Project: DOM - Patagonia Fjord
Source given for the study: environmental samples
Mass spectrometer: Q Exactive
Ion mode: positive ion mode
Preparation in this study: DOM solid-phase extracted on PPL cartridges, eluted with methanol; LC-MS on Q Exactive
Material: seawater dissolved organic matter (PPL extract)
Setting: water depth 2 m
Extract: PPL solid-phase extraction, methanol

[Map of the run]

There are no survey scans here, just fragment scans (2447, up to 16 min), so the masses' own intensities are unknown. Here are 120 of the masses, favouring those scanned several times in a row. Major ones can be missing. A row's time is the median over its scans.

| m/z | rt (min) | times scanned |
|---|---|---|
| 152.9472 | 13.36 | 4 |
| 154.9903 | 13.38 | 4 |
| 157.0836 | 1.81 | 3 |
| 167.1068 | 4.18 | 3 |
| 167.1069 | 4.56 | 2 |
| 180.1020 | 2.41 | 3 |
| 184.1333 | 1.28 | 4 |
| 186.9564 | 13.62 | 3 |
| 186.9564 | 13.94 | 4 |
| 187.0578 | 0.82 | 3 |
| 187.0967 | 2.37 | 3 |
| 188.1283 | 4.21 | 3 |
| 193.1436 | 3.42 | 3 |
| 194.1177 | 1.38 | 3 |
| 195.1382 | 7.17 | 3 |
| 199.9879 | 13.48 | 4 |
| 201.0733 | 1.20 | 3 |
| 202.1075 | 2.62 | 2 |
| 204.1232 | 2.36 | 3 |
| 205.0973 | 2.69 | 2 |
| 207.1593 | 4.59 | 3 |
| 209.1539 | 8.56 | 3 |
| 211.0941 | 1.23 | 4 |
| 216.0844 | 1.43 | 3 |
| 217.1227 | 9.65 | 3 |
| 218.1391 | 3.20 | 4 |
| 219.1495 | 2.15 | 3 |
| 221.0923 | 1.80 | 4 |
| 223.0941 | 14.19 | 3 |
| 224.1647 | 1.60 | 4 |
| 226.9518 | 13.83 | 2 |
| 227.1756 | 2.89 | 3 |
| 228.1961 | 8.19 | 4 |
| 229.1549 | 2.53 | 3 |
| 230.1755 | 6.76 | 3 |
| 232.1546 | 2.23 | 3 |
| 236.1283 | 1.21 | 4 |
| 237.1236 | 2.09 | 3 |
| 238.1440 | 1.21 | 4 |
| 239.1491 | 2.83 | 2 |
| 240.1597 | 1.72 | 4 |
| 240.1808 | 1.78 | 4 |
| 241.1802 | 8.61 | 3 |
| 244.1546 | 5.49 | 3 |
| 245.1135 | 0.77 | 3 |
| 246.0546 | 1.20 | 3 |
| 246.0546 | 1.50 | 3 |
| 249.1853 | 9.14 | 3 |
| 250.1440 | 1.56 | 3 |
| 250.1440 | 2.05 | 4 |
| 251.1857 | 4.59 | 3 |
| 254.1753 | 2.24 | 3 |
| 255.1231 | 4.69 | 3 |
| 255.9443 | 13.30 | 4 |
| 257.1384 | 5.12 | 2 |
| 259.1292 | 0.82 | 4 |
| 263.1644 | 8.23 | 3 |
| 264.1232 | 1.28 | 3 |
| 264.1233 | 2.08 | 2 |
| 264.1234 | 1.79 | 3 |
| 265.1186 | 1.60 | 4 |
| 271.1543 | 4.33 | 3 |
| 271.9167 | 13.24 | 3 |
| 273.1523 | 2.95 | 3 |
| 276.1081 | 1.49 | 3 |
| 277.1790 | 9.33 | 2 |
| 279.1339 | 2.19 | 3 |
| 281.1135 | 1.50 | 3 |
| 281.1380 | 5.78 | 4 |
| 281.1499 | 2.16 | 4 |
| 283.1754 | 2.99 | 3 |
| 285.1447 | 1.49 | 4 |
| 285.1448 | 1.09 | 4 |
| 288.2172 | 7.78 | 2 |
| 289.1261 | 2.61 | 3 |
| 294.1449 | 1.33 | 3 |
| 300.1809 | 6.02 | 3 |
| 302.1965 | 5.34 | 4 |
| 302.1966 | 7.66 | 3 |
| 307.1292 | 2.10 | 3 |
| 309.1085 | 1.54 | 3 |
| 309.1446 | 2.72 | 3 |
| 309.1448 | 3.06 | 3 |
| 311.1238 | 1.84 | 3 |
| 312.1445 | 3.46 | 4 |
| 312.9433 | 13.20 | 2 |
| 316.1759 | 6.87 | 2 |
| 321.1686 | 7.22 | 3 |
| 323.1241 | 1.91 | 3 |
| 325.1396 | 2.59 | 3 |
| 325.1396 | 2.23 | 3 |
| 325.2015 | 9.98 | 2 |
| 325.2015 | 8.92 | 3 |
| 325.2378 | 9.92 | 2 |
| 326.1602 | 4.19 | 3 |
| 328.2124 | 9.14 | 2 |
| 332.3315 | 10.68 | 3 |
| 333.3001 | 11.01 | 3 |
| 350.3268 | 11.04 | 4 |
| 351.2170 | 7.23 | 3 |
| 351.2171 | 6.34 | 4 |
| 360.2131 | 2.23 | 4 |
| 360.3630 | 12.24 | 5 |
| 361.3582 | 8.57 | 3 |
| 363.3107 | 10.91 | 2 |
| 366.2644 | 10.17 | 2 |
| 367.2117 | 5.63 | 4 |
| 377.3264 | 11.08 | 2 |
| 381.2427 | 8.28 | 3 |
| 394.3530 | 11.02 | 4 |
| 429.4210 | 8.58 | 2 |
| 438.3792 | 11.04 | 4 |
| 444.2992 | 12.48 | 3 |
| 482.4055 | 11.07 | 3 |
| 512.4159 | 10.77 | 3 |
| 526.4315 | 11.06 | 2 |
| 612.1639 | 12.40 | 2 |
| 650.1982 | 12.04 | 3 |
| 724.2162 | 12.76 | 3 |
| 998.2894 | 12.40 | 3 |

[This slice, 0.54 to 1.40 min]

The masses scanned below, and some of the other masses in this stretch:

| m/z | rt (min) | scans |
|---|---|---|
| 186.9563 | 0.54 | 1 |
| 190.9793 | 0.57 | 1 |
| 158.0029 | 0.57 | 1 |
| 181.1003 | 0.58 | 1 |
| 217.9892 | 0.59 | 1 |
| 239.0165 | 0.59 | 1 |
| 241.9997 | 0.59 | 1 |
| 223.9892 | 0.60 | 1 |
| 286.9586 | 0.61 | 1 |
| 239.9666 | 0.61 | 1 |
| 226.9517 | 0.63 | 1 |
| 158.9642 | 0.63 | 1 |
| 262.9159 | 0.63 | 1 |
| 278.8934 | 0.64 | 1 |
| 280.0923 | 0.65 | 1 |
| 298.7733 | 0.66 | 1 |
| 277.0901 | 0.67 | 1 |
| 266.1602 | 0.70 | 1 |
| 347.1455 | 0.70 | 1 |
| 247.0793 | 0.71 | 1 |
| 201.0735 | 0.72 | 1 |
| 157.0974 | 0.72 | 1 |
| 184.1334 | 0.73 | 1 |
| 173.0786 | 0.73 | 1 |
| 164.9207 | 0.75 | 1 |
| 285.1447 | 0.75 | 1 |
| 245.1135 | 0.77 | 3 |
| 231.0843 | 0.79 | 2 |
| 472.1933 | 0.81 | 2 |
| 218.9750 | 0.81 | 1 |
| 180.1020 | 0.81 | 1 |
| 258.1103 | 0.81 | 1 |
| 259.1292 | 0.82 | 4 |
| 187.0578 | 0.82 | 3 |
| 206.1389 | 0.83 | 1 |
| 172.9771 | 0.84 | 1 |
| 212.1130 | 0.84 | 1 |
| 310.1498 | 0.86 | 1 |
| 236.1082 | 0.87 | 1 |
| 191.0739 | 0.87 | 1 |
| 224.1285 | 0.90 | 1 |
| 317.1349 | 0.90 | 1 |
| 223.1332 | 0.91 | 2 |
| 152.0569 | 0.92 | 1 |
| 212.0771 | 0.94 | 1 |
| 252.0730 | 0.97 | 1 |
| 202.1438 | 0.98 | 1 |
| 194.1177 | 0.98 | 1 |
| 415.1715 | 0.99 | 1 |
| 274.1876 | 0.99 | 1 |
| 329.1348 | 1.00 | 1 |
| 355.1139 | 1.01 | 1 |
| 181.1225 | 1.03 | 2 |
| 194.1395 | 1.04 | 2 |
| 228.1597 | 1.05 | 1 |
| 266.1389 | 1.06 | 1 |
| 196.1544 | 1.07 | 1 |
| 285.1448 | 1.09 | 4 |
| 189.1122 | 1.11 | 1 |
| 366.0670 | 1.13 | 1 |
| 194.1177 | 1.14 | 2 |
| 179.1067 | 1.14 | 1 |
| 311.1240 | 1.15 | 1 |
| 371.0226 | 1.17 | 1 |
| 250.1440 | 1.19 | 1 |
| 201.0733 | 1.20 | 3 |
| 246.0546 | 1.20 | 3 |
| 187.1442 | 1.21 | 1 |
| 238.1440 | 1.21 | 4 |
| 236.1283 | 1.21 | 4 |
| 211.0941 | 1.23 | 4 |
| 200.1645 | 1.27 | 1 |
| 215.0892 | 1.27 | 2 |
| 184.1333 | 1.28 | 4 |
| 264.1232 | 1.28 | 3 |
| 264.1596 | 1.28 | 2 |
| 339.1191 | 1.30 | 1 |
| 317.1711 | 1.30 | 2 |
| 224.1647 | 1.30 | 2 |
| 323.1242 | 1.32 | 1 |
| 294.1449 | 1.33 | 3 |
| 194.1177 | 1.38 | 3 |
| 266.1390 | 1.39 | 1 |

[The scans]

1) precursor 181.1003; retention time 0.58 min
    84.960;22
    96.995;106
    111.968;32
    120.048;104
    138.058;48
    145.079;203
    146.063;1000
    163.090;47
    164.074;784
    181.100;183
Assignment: Ion C6H17N2O2S+, likely [M+H]+ of C6H16N2O2S; structure open. Estimated probability 0.77.
Peak formulas, by exact mass: 120.048 C4H10NOS+ (C2H7NO lost); 138.058 C4H12NO2S+ (C2H5N lost); 145.079 C6H13N2S+ (2 H2O lost); 146.063 C6H12NOS+ (H2O + NH3 lost); 163.090 C6H15N2OS+ (H2O lost); 164.074 C6H14NO2S+ (NH3 lost); 181.100 C6H17N2O2S+ precursor

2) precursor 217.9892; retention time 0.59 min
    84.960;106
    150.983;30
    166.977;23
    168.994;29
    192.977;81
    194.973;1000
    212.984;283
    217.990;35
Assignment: Reads as inorganic or metal-containing ion. Estimated probability 0.80.

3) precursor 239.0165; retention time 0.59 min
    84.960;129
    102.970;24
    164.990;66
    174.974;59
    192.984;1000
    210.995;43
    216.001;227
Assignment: Probably not a sample metabolite as such: calcium adduct ion, CaC8H11N2O2S+. Estimated probability 0.56.

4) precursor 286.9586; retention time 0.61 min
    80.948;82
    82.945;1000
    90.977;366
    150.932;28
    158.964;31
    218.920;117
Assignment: Reads as inorganic or metal-containing ion. Estimated probability 0.80.

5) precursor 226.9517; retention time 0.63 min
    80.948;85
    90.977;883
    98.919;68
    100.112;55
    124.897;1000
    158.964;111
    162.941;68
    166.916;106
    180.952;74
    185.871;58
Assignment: Reads as salt cluster ion. Estimated probability 0.65.

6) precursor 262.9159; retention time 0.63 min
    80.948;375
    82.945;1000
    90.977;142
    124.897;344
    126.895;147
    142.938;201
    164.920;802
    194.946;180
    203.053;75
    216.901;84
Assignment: Reads as inorganic or metal-containing ion. Estimated probability 0.80.

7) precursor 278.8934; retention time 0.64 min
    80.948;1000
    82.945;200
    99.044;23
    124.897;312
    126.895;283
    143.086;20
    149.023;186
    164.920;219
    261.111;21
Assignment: Reads as inorganic or metal-containing ion. Estimated probability 0.80.

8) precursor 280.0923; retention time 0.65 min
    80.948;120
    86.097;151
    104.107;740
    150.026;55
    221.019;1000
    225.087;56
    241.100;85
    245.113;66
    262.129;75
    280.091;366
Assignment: [M+Na]+ of C8H20NO6P; best candidate, uncertain: Glycero-3-phosphocholine, C[N+](C)(C)CCOP(=O)([O-])OCC(O)CO. Estimated probability 0.60.
Peak formulas, by exact mass: 86.097 C5H12N+ (C3H8NaO6P lost); 104.107 C5H14NO+ (C3H6NaO5P lost); 221.019 C5H11NaO6P+ (C3H9N lost); 280.091 C8H20NNaO6P+ precursor
Structure candidates for C8H20NO6P [M+Na]+, most likely first: Glycero-3-phosphocholine, C[N+](C)(C)CCOP(=O)([O-])OCC(O)CO: 0.60; beta-glycerylphosphocholine, C[N+](C)(C)CCOP(=O)([O-])OC(CO)CO: 0.04; something else: 0.36

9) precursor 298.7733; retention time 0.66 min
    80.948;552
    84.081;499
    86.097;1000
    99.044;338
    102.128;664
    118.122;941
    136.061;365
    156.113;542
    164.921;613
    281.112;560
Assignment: Small ions: 86.097 C5H12N+, 84.081 C5H10N+. Often a marker: 86.097 (leucine or isoleucine immonium), 84.081 (lysine or pipecolate immonium); isomers are possible.

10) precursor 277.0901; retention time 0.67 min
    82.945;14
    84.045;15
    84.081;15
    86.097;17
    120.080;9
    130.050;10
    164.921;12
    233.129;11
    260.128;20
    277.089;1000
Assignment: Small ions: 130.050 C5H8NO3+, 86.097 C5H12N+, 84.081 C5H10N+, 84.045 C4H6NO+. Often a marker: 86.097 (leucine or isoleucine immonium), 84.081 (lysine or pipecolate immonium), 84.045 (glutamate or glutamine fragment); isomers are possible.

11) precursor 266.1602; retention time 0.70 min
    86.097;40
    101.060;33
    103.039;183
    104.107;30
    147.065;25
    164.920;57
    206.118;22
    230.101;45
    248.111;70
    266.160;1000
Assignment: Precursor loses C6H10O5 to 104.107, C6H12O6 to 86.097. Small ions: 147.065 C6H11O4+, 104.107 C5H14NO+, 103.039 C4H7O3+, 101.060 C5H9O2+, 86.097 C5H12N+. Often a marker: 104.107 (choline), 86.097 (leucine or isoleucine immonium); isomers are possible.

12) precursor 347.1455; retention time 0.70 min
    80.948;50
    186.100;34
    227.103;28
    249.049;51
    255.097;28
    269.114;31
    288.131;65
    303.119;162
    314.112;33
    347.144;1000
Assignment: Tentatively Porphyra-334, COC1=C(NC(C(=O)O)C(C)O)CC(O)(CO)CC1=NCC(=O)O or a related isomer (C14H22N2O8, [M+H]+). Estimated probability 0.52.
Peak formulas, by exact mass: 227.103 C10H15N2O4+ (C4H8O4 lost); 249.049 C8H11NO8+•; 255.097 C11H15N2O5+ (C3H8O3 lost); 269.114 C12H17N2O5+ (C2H6O3 lost); 303.119 C12H19N2O7+ (C2H4O lost); 314.112 C13H18N2O7+•; 347.144 C14H23N2O8+ precursor
Structure candidates for C14H22N2O8 [M+H]+, most likely first: Porphyra-334, COC1=C(NC(C(=O)O)C(C)O)CC(O)(CO)CC1=NCC(=O)O: 0.30; something else: 0.70

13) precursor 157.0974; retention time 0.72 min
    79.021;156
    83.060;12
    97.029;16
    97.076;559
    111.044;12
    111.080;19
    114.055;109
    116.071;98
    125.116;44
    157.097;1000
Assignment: Ion C7H13N2O2+, likely [M+H]+ of C7H12N2O2; structure open. Estimated probability 0.86.
Peak formulas, by exact mass: 97.076 C5H9N2+ (C2H4O2 lost); 114.055 C5H8NO2+ (C2H5N lost); 116.071 C5H10NO2+ (C2H3N lost); 157.097 C7H13N2O2+ precursor
Structure candidates for C7H12N2O2 [M+H]+, most likely first: methyl 2-methyl-1,4,5,6-tetrahydropyrimidine-6-carboxylate, COC(=O)C1CCN=C(C)N1: 0.19; something else: 0.81

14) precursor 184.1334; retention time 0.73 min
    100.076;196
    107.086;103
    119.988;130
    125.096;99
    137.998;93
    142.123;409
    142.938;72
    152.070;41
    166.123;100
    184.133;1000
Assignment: Composition C10H18NO2+; not identified further. Estimated probability 0.99.
Peak formulas, by exact mass: 100.076 C5H10NO+ (C5H8O lost); 107.086 C8H11+ (C2H7NO2 lost); 125.096 C8H13O+ (C2H5NO lost); 142.123 C8H16NO+ (C2H2O lost); 166.123 C10H16NO+ (H2O lost); 184.133 C10H18NO2+ precursor

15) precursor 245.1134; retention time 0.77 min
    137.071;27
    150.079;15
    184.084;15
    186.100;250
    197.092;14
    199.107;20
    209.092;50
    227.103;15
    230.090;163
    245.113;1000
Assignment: Composition C10H17N2O5+; not identified further. Estimated probability 1.00. Likely class: Carboxylic acids and derivatives.
Peak formulas, by exact mass: 137.071 C7H9N2O+ (C3H8O4 lost); 197.092 C9H13N2O3+ (CH4O2 lost); 199.107 C9H15N2O3+ (CH2O2 lost); 209.092 C10H13N2O3+ (2 H2O lost); 227.103 C10H15N2O4+ (H2O lost); 230.090 C9H14N2O5+•; 245.113 C10H17N2O5+ precursor

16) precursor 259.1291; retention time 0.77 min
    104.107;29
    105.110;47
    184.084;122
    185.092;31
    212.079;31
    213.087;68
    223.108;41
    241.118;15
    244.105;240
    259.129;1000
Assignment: Ion C11H19N2O5+, likely [M+H]+ of C11H18N2O5; structure open. Estimated probability 0.98.
Peak formulas, by exact mass: 104.107 C5H14NO+ (C6H5NO4 lost); 184.084 C8H12N2O3+•; 185.092 C8H13N2O3+ (C3H6O2 lost); 212.079 C9H12N2O4+•; 213.087 C9H13N2O4+ (C2H6O lost); 223.108 C11H15N2O3+ (2 H2O lost); 241.118 C11H17N2O4+ (H2O lost); 244.105 C10H16N2O5+•; 259.129 C11H19N2O5+ precursor
Structure candidates for C11H18N2O5 [M+H]+, most likely first: aplysiapalythine C, CN=C1CC(O)(CO)CC(NCC(=O)O)=C1OC: 0.29; COC1=C(NC=C(O)CO)CC(O)(CO)CC1=N (in silico): 0.06; something else: 0.65

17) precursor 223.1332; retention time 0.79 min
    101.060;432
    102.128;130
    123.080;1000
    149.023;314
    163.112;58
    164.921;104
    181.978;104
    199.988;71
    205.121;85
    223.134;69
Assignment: Ion C13H19O3+, likely [M+H]+ of C13H18O3; structure open. Estimated probability 0.91.
Peak formulas, by exact mass: 101.060 C5H9O2+ (C8H10O lost); 163.112 C11H15O+ (C2H4O2 lost); 223.134 C13H19O3+ precursor

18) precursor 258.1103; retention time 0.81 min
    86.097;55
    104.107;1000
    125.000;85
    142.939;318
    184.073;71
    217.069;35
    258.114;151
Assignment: Composition C8H21NO6P+; not identified further. Estimated probability 0.98.
Peak formulas, by exact mass: 86.097 C5H12N+ (C3H9O6P lost); 104.107 C5H14NO+ (C3H7O5P lost); 125.000 C2H6O4P+ (C6H15NO2 lost); 184.073 C5H15NO4P+ (C3H6O2 lost)

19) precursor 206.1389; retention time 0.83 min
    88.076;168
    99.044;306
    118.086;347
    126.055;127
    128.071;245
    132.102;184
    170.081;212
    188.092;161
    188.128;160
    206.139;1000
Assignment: Composition C9H20NO4+; not identified further. Estimated probability 1.00.
Peak formulas, by exact mass: 88.076 C4H10NO+ (C5H10O3 lost); 99.044 C5H7O2+; 118.086 C5H12NO2+ (C4H8O2 lost); 126.055 C6H8NO2+; 128.071 C6H10NO2+; 132.102 C6H14NO2+ (C3H6O2 lost); 188.128 C9H18NO3+ (H2O lost); 206.139 C9H20NO4+ precursor

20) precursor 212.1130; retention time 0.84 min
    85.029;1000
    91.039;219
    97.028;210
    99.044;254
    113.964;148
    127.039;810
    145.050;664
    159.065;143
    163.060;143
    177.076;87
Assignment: Ion C7H18NO6+, likely [M+NH4]+ of C7H14O6; structure open. Estimated probability 0.96. Likely class: Organooxygen compounds.
Peak formulas, by exact mass: 85.029 C4H5O2+; 91.039 C3H7O3+ (C4H11NO3 lost); 97.028 C5H5O2+; 99.044 C5H7O2+; 127.039 C6H7O3+; 145.050 C6H9O4+; 159.065 C7H11O4+ (2 H2O + NH3 lost); 163.060 C6H11O5+; 177.076 C7H13O5+ (H2O + NH3 lost)
Structure candidates for C7H14O6 [M+NH4]+, most likely first: Methyl beta-galactoside, COC1OC(CO)C(O)C(O)C1O: 0.49; 1-(5-hydroxy-4-methoxy-1,3-dioxan-2-yl)ethane-1,2-diol, COC1OC(C(O)CO)OCC1O: 0.11; something else: 0.40

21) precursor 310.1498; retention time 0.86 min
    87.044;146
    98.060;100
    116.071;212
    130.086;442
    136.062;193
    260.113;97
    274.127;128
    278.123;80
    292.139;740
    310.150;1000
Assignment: Ion C12H24NO8+, likely [M+H]+ of C12H23NO8; structure open. Estimated probability 0.96.
Peak formulas, by exact mass: 87.044 C4H7O2+; 98.060 C5H8NO+; 116.071 C5H10NO2+ (C7H14O6 lost); 130.086 C6H12NO2+ (C6H12O6 lost); 260.113 C11H18NO6+; 278.123 C11H20NO7+ (CH4O lost); 292.139 C12H22NO7+ (H2O lost); 310.150 C12H24NO8+ precursor

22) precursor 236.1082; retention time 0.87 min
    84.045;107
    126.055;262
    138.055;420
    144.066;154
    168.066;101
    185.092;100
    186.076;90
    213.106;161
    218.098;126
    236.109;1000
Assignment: Precursor loses H2O to 218.098. Small ions: 144.066 C6H10NO3+, 84.045 C4H6NO+. Often a marker: 84.045 (glutamate or glutamine fragment); isomers are possible.

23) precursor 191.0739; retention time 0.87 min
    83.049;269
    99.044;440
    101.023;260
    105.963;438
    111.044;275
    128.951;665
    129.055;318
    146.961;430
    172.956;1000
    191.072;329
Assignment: Small ions: 129.055 C6H9O3+, 101.023 C4H5O3+, 99.044 C5H7O2+, 83.049 C5H7O+.

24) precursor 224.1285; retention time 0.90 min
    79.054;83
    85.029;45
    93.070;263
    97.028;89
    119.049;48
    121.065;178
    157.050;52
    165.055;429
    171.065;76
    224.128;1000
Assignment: Composition C12H18NO3+; not identified further. Estimated probability 0.99.
Peak formulas, by exact mass: 79.054 C6H7+ (C6H11NO3 lost); 85.029 C4H5O2+ (C8H13NO lost); 93.070 C7H9+ (C5H9NO3 lost); 97.028 C5H5O2+ (C7H13NO lost); 119.049 C8H7O+ (C4H11NO2 lost); 121.065 C8H9O+ (C4H9NO2 lost); 165.055 C9H9O3+ (C3H9N lost); 224.128 C12H18NO3+ precursor

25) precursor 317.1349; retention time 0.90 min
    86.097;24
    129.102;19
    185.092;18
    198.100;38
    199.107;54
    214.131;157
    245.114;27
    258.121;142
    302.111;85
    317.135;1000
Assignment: Ion C13H21N2O7+, likely [M+H]+ of C13H20N2O7; structure open. Estimated probability 0.99. Likely class: Carboxylic acids and derivatives.
Peak formulas, by exact mass: 86.097 C5H12N+; 129.102 C6H13N2O+ (C7H8O6 lost); 185.092 C8H13N2O3+ (C5H8O4 lost); 198.100 C9H14N2O3+•; 199.107 C9H15N2O3+ (C4H6O4 lost); 245.114 C10H17N2O5+ (C3H4O2 lost); 258.121 C11H18N2O5+•; 302.111 C12H18N2O7+•; 317.135 C13H21N2O7+ precursor
Structure candidates for C13H20N2O7 [M+H]+, most likely first: COC1=C(NC(C)C(=O)O)CC(O)(CO)CC1=NCC(=O)O (in silico): 0.08; COC1=C(NC(CO)C(=O)O)CC(CO)CC1=NCC(=O)O: 0.06; COC1=C(NCC(=O)O)CC(O)(CO)CC1=NC=C(O)CO (in silico): 0.04; something else: 0.82

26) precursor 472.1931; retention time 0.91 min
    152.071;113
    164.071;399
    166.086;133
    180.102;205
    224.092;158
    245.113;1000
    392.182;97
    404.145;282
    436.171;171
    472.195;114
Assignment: Precursor loses 2 H2O to 436.171. Tentative formulas, best first: C20H30N3O10+ 0.81. Top candidate: [M+H]+ of C20H29N3O10. If C20H30N3O10+: fragments: 436.171 C20H26N3O8+, 404.145 C19H22N3O7+, 392.182 C19H26N3O6+, 245.113 C10H17N2O5+, 224.092 C11H14NO4+, 180.102 C10H14NO2+, 166.086 C9H12NO2+, 164.071 C9H10NO2+, 152.071 C8H10NO2+.

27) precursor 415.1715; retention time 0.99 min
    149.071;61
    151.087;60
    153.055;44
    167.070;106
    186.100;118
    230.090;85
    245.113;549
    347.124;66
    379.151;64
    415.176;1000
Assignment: Precursor loses 2 H2O to 379.151. Tentative formulas, best first: C18H27N2O9+ 0.65. If C18H27N2O9+: assigned ions: 379.151 C18H23N2O7+, 347.124 C17H19N2O6+, 245.113 C10H17N2O5+, 167.070 C9H11O3+, 153.055 C8H9O3+, 151.087 C8H11N2O+, 149.071 C8H9N2O+.

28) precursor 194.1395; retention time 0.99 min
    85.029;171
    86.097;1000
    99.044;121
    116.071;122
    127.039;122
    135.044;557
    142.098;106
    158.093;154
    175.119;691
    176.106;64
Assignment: Small ions: 86.097 C5H12N+. Often a marker: 86.097 (leucine or isoleucine immonium); isomers are possible.

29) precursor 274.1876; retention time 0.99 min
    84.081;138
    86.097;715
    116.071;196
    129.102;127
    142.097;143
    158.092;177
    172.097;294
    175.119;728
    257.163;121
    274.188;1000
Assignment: Ion formula probably C11H24N5O3+. Estimated probability 0.89.
Peak formulas, by exact mass: 84.081 C5H10N+ (C6H14N4O3 lost); 86.097 C5H12N+ (C6H12N4O3 lost); 116.071 C5H10NO2+ (C6H14N4O lost); 129.102 C6H13N2O+ (C5H11N3O2 lost); 142.097 C6H12N3O+ (C5H12N2O2 lost); 158.092 C6H12N3O2+ (C5H12N2O lost); 172.097 C8H14NO3+ (C3H10N4 lost); 175.119 C6H15N4O2+ (C5H9NO lost); 274.188 C11H24N5O3+ precursor

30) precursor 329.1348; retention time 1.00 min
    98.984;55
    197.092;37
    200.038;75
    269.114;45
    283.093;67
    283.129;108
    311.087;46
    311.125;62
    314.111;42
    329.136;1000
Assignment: Ion formula probably C14H21N2O7+. Estimated probability 0.84.
Peak formulas, by exact mass: 197.092 C9H13N2O3+ (C5H8O4 lost); 269.114 C12H17N2O5+ (C2H4O2 lost); 283.093 C12H15N2O6+ (C2H6O lost); 283.129 C13H19N2O5+ (CH2O2 lost); 314.111 C13H18N2O7+•; 329.136 C14H21N2O7+ precursor
Structure candidates for C14H20N2O7 [M+H]+, most likely first: CC=C(NC1=C(OC)C(=NCC(=O)O)CC(O)(CO)C1)C(=O)O: 0.15; CC=C(N=C1CC(O)(CO)CC(NCC(=O)O)=C1OC)C(=O)O: 0.05; something else: 0.80

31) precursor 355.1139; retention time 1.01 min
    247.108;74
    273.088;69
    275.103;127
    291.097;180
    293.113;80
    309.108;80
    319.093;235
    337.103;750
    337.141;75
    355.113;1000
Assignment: Ion C15H19N2O8+, likely [M+H]+ of C15H18N2O8; structure open. Estimated probability 0.87.
Peak formulas, by exact mass: 247.108 C13H15N2O3+ (C2H4O5 lost); 273.088 C14H13N2O4+; 275.103 C14H15N2O4+ (CH4O4 lost); 291.097 C14H15N2O5+ (CH2O2 + H2O lost); 293.113 C14H17N2O5+ (CH2O3 lost); 309.108 C14H17N2O6+ (CH2O2 lost); 319.093 C15H15N2O6+ (2 H2O lost); 337.103 C15H17N2O7+ (H2O lost); 355.113 C15H19N2O8+ precursor
Structure candidates for C15H18N2O8 [M+H]+, most likely first: O=C(O)CCCC(NC=CC1=CC(C(=O)O)=NC(C(=O)O)C1)C(=O)O (in silico): 0.08; Nc1c(CC(=O)O)c(N)c(CC(=O)O)c(CC(=O)O)c1CCC(=O)O: 0.04; Nc1c(CCC(=O)O)c(CC(=O)O)c(N)c(CC(=O)O)c1CC(=O)O: 0.03; something else: 0.85

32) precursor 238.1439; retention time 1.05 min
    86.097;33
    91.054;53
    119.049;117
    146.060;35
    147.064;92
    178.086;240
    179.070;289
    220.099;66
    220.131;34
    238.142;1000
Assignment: Precursor loses C3H9N to 179.070. Tentative formulas, best first: C13H20NO3+ 0.84. Top candidate: [M+H]+ of C13H19NO3. If C13H20NO3+: assigned product ions: 179.070 C10H11O3+, 178.086 C10H12NO2+, 119.049 C8H7O+, 91.054 C7H7+, 86.097 C5H12N+.

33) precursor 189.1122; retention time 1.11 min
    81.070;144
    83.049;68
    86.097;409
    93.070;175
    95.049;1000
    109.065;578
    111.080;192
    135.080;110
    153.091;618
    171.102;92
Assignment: Precursor loses 2 H2O to 153.091, 3 H2O to 135.080. Small ions: 171.102 C9H15O3+, 111.080 C7H11O+, 86.097 C5H12N+, 83.049 C5H7O+, 81.070 C6H9+. Often a marker: 86.097 (leucine or isoleucine immonium); isomers are possible.

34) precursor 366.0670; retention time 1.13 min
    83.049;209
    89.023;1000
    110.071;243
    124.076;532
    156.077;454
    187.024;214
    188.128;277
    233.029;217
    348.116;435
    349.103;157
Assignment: Small ions: 156.077 C6H10N3O2+, 124.076 C7H10NO+, 110.071 C5H8N3+, 89.023 C3H5O3+, 83.049 C5H7O+. Often a marker: 110.071 (histidine immonium); isomers are possible.

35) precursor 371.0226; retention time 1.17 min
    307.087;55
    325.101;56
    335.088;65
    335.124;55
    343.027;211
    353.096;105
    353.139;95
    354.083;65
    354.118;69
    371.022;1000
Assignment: Precursor loses CO to 343.027.

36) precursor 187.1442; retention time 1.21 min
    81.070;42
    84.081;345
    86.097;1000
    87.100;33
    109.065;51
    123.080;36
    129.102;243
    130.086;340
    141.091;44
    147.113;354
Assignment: Ion C9H19N2O2+, likely [M+H]+ of C9H18N2O2; structure open. Estimated probability 0.78.
Peak formulas, by exact mass: 81.070 C6H9+ (C3H10N2O2 lost); 84.081 C5H10N+ (C4H9NO2 lost); 86.097 C5H12N+ (C4H7NO2 lost); 109.065 C7H9O+; 129.102 C6H13N2O+ (C3H6O lost); 130.086 C6H12NO2+ (C3H7N lost); 141.091 C8H13O2+ (CH6N2 lost); 147.113 C6H15N2O2+ (C3H4 lost)

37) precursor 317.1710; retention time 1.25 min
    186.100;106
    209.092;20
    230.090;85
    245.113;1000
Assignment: Ion C14H25N2O6+, likely [M+H]+ of C14H24N2O6; structure open. Estimated probability 0.73.
Peak formulas, by exact mass: 245.113 C10H17N2O5+ (C4H8O lost)

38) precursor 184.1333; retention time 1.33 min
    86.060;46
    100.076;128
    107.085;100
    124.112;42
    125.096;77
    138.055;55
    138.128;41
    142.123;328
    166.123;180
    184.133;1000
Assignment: Composition C10H18NO2+; not identified further. Estimated probability 0.99.
Peak formulas, by exact mass: 86.060 C4H8NO+ (C6H10O lost); 100.076 C5H10NO+ (C5H8O lost); 107.085 C8H11+ (C2H7NO2 lost); 124.112 C8H14N+ (C2H4O2 lost); 125.096 C8H13O+ (C2H5NO lost); 138.128 C9H16N+ (CH2O2 lost); 142.123 C8H16NO+ (C2H2O lost); 166.123 C10H16NO+ (H2O lost); 184.133 C10H18NO2+ precursor

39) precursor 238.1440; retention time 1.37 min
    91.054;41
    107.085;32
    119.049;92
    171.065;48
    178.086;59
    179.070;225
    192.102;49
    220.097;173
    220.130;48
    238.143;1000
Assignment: Composition C13H20NO3+; not identified further. Estimated probability 1.00.
Peak formulas, by exact mass: 91.054 C7H7+ (C6H13NO3 lost); 107.085 C8H11+ (C5H9NO3 lost); 119.049 C8H7O+ (C5H13NO2 lost); 178.086 C10H12NO2+ (C3H8O lost); 179.070 C10H11O3+ (C3H9N lost); 192.102 C11H14NO2+ (C2H6O lost); 238.143 C13H20NO3+ precursor

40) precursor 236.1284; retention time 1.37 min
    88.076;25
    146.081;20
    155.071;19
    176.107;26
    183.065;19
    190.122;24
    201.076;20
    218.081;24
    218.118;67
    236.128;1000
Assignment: Composition C13H18NO3+; not identified further. Estimated probability 0.97.
Peak formulas, by exact mass: 88.076 C4H10NO+ (C9H8O2 lost); 146.081 C6H12NO3+ (C7H6 lost); 155.071 C8H11O3+ (C5H7N lost); 176.107 C11H14NO+ (C2H4O2 lost); 190.122 C12H16NO+ (CH2O2 lost); 218.118 C13H16NO2+ (H2O lost); 236.128 C13H18NO3+ precursor

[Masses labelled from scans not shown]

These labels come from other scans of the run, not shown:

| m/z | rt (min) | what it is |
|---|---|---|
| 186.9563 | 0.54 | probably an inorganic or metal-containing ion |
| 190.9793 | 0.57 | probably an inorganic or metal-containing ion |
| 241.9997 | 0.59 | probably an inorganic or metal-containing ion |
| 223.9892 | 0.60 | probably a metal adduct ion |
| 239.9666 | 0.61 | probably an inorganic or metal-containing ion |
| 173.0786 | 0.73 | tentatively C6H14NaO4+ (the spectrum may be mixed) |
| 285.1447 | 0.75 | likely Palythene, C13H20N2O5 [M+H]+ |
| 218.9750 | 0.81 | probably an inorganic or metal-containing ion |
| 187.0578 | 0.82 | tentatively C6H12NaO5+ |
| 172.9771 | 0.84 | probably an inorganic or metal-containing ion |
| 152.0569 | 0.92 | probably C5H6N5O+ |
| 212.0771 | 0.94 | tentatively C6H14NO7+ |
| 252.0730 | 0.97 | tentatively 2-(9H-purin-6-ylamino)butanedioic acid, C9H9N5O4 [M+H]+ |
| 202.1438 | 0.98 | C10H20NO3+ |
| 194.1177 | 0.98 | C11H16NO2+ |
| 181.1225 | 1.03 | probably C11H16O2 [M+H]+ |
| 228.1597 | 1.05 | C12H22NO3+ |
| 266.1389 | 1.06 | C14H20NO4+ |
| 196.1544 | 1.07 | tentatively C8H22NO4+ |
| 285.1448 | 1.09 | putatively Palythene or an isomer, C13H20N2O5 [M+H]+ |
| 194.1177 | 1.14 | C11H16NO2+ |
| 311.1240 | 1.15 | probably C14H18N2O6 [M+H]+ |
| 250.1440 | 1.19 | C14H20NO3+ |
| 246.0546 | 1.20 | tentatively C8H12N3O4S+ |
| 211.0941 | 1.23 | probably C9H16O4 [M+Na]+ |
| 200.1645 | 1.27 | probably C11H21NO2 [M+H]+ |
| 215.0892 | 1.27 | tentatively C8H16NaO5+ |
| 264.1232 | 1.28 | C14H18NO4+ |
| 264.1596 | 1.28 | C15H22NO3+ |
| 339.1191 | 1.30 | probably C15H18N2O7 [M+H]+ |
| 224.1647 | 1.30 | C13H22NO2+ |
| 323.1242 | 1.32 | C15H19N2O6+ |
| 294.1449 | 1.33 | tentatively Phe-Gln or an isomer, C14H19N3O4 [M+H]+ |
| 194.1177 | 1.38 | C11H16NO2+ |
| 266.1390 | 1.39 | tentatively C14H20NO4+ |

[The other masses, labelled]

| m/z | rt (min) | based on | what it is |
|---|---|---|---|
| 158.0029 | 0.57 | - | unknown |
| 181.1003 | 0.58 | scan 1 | probably C6H16N2O2S [M+H]+ |
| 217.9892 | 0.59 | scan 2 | probably an inorganic or metal-containing ion |
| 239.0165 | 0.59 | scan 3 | probably a calcium adduct ion |
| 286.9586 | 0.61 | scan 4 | probably an inorganic or metal-containing ion |
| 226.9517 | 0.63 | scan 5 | probably a salt cluster ion |
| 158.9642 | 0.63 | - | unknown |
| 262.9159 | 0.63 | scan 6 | probably an inorganic or metal-containing ion |
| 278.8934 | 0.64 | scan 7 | probably an inorganic or metal-containing ion |
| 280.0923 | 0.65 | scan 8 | tentatively Glycero-3-phosphocholine, C8H20NO6P [M+Na]+ |
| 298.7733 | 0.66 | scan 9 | unknown |
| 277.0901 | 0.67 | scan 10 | unknown |
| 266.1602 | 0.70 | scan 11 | unknown |
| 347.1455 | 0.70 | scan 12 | tentatively Porphyra-334 or an isomer, C14H22N2O8 [M+H]+ |
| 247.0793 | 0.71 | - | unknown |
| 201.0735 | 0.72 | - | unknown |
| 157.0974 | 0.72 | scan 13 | probably C7H12N2O2 [M+H]+ |
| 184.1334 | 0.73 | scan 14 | C10H18NO2+ |
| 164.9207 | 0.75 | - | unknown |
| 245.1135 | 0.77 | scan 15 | C10H17N2O5+ |
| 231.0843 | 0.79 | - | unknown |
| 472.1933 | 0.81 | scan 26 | unknown |
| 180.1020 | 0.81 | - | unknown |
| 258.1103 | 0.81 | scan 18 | C8H21NO6P+ |
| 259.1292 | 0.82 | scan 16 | probably C11H18N2O5 [M+H]+ |
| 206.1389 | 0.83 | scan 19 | C9H20NO4+ |
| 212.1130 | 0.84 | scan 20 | probably C7H14O6 [M+NH4]+ |
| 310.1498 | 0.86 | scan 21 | probably C12H23NO8 [M+H]+ |
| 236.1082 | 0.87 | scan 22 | unknown |
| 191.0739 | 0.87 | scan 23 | unknown |
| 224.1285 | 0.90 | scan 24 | C12H18NO3+ |
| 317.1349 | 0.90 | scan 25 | probably C13H20N2O7 [M+H]+ |
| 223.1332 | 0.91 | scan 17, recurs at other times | probably C13H18O3 [M+H]+ (perhaps background, or a peak's tail) |
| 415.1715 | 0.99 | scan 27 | unknown |
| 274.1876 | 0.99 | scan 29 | tentatively C11H24N5O3+ |
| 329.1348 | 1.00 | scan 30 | tentatively C14H21N2O7+ |
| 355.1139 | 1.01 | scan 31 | probably C15H18N2O8 [M+H]+ |
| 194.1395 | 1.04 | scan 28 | unknown |
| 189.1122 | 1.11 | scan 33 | unknown |
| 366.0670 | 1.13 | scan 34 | unknown |
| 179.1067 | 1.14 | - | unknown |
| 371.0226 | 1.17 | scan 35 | unknown |
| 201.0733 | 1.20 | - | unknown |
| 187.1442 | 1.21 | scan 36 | probably C9H18N2O2 [M+H]+ |
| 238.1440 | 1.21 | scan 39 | C13H20NO3+ |
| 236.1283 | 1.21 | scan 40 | C13H18NO3+ |
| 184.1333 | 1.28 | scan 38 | C10H18NO2+ |
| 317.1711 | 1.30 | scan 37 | probably C14H24N2O6 [M+H]+ |